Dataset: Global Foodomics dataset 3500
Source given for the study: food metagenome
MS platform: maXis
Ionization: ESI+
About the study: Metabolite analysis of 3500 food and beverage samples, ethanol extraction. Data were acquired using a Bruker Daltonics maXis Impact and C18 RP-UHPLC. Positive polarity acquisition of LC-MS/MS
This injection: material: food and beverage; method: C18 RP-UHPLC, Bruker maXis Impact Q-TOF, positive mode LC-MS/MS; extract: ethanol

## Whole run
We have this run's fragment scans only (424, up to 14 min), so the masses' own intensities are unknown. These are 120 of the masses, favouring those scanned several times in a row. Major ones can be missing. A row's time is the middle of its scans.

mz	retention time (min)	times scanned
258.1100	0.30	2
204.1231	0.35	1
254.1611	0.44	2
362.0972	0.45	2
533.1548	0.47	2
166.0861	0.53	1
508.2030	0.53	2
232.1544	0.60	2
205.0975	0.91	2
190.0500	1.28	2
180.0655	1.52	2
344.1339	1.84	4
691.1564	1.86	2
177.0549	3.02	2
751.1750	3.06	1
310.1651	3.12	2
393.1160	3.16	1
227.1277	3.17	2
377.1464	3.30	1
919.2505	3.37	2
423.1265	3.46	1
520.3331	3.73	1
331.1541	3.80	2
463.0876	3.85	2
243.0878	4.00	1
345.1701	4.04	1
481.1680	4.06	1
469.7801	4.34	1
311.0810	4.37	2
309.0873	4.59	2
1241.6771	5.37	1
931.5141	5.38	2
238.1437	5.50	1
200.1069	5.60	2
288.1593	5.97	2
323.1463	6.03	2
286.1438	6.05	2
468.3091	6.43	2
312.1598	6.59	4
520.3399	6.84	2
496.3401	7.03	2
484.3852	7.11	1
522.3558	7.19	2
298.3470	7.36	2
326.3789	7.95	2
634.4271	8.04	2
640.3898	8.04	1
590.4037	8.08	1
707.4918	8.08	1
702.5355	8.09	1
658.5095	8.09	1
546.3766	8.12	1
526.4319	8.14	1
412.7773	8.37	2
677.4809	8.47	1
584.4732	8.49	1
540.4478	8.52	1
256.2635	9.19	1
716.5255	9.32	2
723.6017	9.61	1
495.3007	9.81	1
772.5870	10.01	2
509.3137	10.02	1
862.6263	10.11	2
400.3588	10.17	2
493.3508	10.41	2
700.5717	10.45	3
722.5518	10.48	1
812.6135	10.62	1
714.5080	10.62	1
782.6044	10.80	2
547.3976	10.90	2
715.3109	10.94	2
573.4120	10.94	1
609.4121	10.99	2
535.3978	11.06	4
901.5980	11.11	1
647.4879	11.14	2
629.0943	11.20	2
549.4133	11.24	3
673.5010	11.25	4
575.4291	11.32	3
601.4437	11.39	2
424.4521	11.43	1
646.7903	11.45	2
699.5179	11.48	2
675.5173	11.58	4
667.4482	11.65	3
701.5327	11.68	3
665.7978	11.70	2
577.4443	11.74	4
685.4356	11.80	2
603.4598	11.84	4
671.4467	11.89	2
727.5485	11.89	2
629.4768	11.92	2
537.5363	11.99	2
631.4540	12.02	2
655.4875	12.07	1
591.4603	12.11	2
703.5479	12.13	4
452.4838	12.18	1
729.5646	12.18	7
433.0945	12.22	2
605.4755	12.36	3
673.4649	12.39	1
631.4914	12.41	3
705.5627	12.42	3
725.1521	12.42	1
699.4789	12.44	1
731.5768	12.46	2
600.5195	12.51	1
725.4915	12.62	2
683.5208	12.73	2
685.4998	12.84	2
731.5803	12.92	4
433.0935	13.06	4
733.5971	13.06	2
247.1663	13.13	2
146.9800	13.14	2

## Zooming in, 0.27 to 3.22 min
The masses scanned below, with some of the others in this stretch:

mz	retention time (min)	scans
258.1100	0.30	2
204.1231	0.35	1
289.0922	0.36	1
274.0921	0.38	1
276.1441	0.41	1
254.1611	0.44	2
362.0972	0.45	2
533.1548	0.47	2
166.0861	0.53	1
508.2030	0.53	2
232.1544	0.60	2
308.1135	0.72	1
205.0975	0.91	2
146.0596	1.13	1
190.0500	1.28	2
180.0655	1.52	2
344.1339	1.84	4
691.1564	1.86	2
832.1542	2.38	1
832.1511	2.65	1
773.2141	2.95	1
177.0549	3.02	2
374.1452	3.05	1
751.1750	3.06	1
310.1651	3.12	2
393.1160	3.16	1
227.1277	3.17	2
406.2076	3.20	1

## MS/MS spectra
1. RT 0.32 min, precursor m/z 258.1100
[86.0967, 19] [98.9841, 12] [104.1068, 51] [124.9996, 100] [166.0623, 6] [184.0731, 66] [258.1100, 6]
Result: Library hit: Glycero-3-phosphocholine; C8H20NO6P; [M+H]+; C[N+](C)(C)CCOP(=O)([O-])OCC(O)CO. (Lipids and lipid-like molecules > Glycerophospholipids).
Annotated peaks: 86.0967 = C5H12N+; 98.9841 = H4O4P+; 104.1068 = C5H14NO+ choline; 124.9996 = C2H6O4P+; 166.0623 = C5H13NO3P+ from *P(=O)([O-])OCC[N+](C)(C)C; 184.0731 = C5H15NO4P+ phosphocholine head group; 258.1100 = precursor

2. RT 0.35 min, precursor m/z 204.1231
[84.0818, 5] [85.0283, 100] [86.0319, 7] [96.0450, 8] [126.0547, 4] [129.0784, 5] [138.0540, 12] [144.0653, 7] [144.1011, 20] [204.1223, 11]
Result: Composition C9H18NO4+; not identified further. Confidence 1.00.
Annotated peaks: 85.0283 = C4H5O2+; 96.0450 = C5H6NO+; 126.0547 = C6H8NO2+; 138.0540 = C7H8NO2+; 144.0653 = C6H10NO3+ loss of C3H8O; 144.1011 = C7H14NO2+ loss of C2H4O2; 204.1223 = precursor

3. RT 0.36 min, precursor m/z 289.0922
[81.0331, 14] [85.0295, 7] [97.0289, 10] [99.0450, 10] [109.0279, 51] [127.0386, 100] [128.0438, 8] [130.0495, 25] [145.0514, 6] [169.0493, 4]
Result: Composition C12H17O8+; not identified further. Confidence 1.00.
Annotated peaks: 81.0331 = C5H5O+; 97.0289 = C5H5O2+; 109.0279 = C6H5O2+; 127.0386 = C6H7O3+; 169.0493 = C8H9O4+

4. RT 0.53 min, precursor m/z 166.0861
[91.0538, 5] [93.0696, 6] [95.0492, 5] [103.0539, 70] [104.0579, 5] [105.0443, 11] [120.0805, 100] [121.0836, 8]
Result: Level 2: Phenylalanine | C9H11NO2 | [M+H]+ | NC(Cc1ccccc1)C(=O)O. Compound class: Organic acids and derivatives > Carboxylic acids and derivatives.
Annotated peaks: 91.0538 = C7H7+ benzyl/tropylium; 93.0696 = C7H9+ from *Cc1ccccc1; 95.0492 = C6H7O+ loss of C3H5NO; 103.0539 = C8H7+ loss of CH5NO2; 120.0805 = C8H10N+ phenylalanine immonium

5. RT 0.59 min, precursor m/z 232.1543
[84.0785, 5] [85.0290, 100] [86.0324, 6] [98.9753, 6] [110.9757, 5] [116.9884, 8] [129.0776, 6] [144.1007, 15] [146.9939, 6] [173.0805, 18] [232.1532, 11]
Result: Fragments are those of a acylcarnitine. Mass fits CAR 4:0, C11H21NO4, as [M+H]+.
Annotated peaks: 85.0290 = C4H5O2+; 173.0805 = C8H13O4+ loss of C3H9N; 232.1532 = precursor

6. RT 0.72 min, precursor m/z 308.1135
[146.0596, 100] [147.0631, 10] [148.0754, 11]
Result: Ion C15H18NO6+, likely [M+H]+ of C15H17NO6; structure open. Confidence 0.94.
Annotated peaks: 146.0596 = C9H8NO+; 148.0754 = C9H10NO+

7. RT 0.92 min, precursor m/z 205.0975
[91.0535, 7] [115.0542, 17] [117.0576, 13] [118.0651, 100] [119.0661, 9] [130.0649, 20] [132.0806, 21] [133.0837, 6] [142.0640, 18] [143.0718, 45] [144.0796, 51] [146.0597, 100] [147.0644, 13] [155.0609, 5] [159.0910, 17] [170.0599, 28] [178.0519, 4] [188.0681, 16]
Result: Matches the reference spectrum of Tryptophan. Formula C11H12N2O2, ion [M+H]+, structure c1(CC(N)C(=O)O)c[nH]c2ccccc12. Isomers are not excluded. Compound class: Organoheterocyclic compounds / Indoles and derivatives.
Annotated peaks: 91.0535 = C7H7+; 115.0542 = C9H7+ loss of C2H6N2O2; 117.0576 = C8H7N+•; 118.0651 = C8H8N+ from *c1c[nH]c2ccccc12; 130.0649 = C9H8N+ indolylmethyl (quinolinium); 132.0806 = C9H10N+ from *Cc1c[nH]c2ccccc12; 142.0640 = C10H8N+ loss of CH5NO2; 143.0718 = C10H9N+•; 144.0796 = C10H10N+ loss of CH3NO2; 146.0597 = C9H8NO+ loss of C2H5NO; 159.0910 = C10H11N2+ tryptophan immonium; 170.0599 = C11H8NO+ loss of H2O + NH3

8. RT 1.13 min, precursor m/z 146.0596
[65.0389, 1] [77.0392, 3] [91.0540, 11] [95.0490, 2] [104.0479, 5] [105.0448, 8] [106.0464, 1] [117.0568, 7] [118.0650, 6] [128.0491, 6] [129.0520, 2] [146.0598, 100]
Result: Composition C9H8NO+; not identified further. Confidence 1.00. Likely class: Quinolines and derivatives.
Annotated peaks: 65.0389 = C5H5+ loss of C4H3NO; 77.0392 = C6H5+ loss of C3H3NO; 91.0540 = C7H7+ loss of C2HNO; 117.0568 = C8H7N+•; 118.0650 = C8H8N+ loss of CO; 128.0491 = C9H6N+ loss of H2O; 146.0598 = precursor

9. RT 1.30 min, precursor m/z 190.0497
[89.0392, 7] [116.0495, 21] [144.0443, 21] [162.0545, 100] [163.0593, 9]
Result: Kynurenic acid, C10H7NO3, [M+H]+, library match (level 2). SMILES O=C(O)c1cc(=O)c2ccccc2[nH]1. Compound class: Quinolines and derivatives.
Annotated peaks: 89.0392 = C7H5+; 116.0495 = C8H6N+ loss of C2H2O3; 144.0443 = C9H6NO+ loss of CH2O2; 162.0545 = C9H8NO2+ loss of CO

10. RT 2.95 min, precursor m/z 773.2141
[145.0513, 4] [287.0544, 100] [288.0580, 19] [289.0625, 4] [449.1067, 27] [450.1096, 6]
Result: Composition C33H41O21+; not identified further. Confidence 1.00. Likely class: Flavonoids.
Annotated peaks: 287.0544 = C15H11O6+; 449.1067 = C21H21O11+

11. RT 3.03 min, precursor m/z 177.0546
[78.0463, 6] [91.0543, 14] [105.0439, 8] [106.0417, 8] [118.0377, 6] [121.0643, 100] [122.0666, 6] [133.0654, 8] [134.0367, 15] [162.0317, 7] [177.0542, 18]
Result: [M+H]+ of herniarin (C10H8O3); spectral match. COc1ccc2ccc(=O)oc2c1. Belongs to Coumarins and derivatives.
Annotated peaks: 91.0543 = C7H7+ loss of C3H2O3; 121.0643 = C8H9O+ loss of C2O2; 133.0654 = C9H9O+ loss of CO2; 134.0367 = C8H6O2+•; 177.0542 = precursor

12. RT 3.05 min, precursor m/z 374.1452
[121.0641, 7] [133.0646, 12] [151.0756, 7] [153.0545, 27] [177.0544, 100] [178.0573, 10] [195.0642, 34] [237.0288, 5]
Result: Neutral formula C16H20O9 ([M+NH4]+); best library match 3-[4-methoxy-2-[(2S,3R,4S,5S,6R)-3,4,5-trihydroxy-6-(hydroxymethyl)oxan-2-yl]oxyphenyl]prop-2-enoic acid, SMILES COc1ccc(C=CC(=O)O)c(OC2OC(CO)C(O)C(O)C2O)c1. Isomers are not excluded. Belongs to Organic oxygen compounds > Organooxygen compounds.
Annotated peaks: 121.0641 = C8H9O+; 133.0646 = C9H9O+; 151.0756 = C9H11O2+; 153.0545 = C8H9O3+; 177.0544 = C10H9O3+; 195.0642 = C10H11O4+

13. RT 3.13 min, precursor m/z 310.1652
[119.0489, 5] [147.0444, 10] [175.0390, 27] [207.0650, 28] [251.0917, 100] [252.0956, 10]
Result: [M]+, C16H24NO5, C[N+](C)(C)CCOC(=O)C=Cc1cc(OC)c(O)c(OC)c1, Sinapine [level 2] Stereochemistry is not determined. Class: Phenylpropanoids and polyketides > Cinnamic acids and derivatives.
Annotated peaks: 119.0489 = C8H7O+; 147.0444 = C9H7O2+ coumaroyl acylium; 207.0650 = C11H11O4+ from *C(=O)C=Cc1cc(OC)c(O)c(OC)c1; 251.0917 = C13H15O5+ from *CCOC(=O)C=Cc1cc(OC)c(O)c(OC)c1

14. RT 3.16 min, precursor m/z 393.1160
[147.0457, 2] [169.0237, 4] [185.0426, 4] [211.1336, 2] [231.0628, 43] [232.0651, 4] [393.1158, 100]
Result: Composition C17H22NaO9+; not identified further. Confidence 0.99.
Annotated peaks: 185.0426 = C6H10NaO5+; 211.1336 = C12H19O3+; 231.0628 = C11H12NaO4+; 393.1158 = precursor

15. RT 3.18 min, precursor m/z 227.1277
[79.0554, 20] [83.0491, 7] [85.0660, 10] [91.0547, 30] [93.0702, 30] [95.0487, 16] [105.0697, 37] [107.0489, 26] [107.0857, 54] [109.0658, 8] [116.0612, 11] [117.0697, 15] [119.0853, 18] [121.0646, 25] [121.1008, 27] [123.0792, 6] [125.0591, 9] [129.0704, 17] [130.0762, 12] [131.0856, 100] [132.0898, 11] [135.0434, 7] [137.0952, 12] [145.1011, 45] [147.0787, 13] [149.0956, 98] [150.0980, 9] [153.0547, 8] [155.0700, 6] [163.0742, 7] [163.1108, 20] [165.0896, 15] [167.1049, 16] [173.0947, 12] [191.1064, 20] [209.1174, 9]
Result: 12-hydroxyjasmonic acid, C12H18O4, [M+H]+, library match (level 2). SMILES O=C(O)CC1CCC(=O)C1CC=CCCO. (Lipids and lipid-like molecules > Fatty Acyls).
Annotated peaks: 83.0491 = C5H7O+; 91.0547 = C7H7+; 93.0702 = C7H9+; 95.0487 = C6H7O+; 105.0697 = C8H9+; 107.0489 = C7H7O+; 107.0857 = C8H11+; 116.0612 = C9H8+•; 117.0697 = C9H9+; 119.0853 = C9H11+; 121.0646 = C8H9O+; 121.1008 = C9H13+; 125.0591 = C7H9O2+; 129.0704 = C10H9+; 131.0856 = C10H11+; 137.0952 = C9H13O+ loss of C3H6O3; 145.1011 = C11H13+; 149.0956 = C10H13O+ loss of C2H6O3; 153.0547 = C8H9O3+ loss of C4H10O; 155.0700 = C8H11O3+ from *CC1C(=O)CCC1CC(=O)O; 163.1108 = C11H15O+ loss of CH2O2 + H2O; 191.1064 = C12H15O2+ loss of 2 H2O; 209.1174 = C12H17O3+ loss of H2O

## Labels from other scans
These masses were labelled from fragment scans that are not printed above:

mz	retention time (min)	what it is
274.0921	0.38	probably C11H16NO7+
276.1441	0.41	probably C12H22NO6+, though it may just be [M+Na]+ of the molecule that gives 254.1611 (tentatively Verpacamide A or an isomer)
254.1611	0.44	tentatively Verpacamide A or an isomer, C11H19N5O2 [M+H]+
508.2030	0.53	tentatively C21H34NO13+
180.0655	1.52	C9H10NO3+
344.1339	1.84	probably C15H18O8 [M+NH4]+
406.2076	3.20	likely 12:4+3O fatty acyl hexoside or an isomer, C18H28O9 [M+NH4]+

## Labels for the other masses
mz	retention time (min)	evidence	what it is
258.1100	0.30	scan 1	putatively Glycero-3-phosphocholine, C8H20NO6P [M+H]+
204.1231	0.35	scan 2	C9H18NO4+
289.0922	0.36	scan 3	C12H17O8+
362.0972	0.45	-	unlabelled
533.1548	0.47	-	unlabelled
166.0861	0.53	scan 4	putatively Phenylalanine, C9H11NO2 [M+H]+
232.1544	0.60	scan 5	CAR 4:0, C11H21NO4 [M+H]+
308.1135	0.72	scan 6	probably C15H17NO6 [M+H]+
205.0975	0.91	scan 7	putatively Tryptophan, C11H12N2O2 [M+H]+
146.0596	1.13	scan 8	C9H8NO+
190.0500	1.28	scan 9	putatively Kynurenic acid, C10H7NO3 [M+H]+
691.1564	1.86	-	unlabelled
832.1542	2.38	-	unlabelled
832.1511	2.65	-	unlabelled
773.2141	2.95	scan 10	C33H41O21+
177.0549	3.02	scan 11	putatively herniarin, C10H8O3 [M+H]+
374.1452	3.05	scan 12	putatively 3-[4-methoxy-2-[(2S,3R,4S,5S,6R)-3,4,5-trihydroxy-6-(hydroxymethyl)oxan-2-yl]oxyphenyl]prop-2-enoic acid or an isomer, C16H20O9 [M+NH4]+
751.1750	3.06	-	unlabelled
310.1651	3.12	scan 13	putatively Sinapine, C16H24NO5 [M]+
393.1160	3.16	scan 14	C17H22NaO9+
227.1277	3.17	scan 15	putatively 12-hydroxyjasmonic acid, C12H18O4 [M+H]+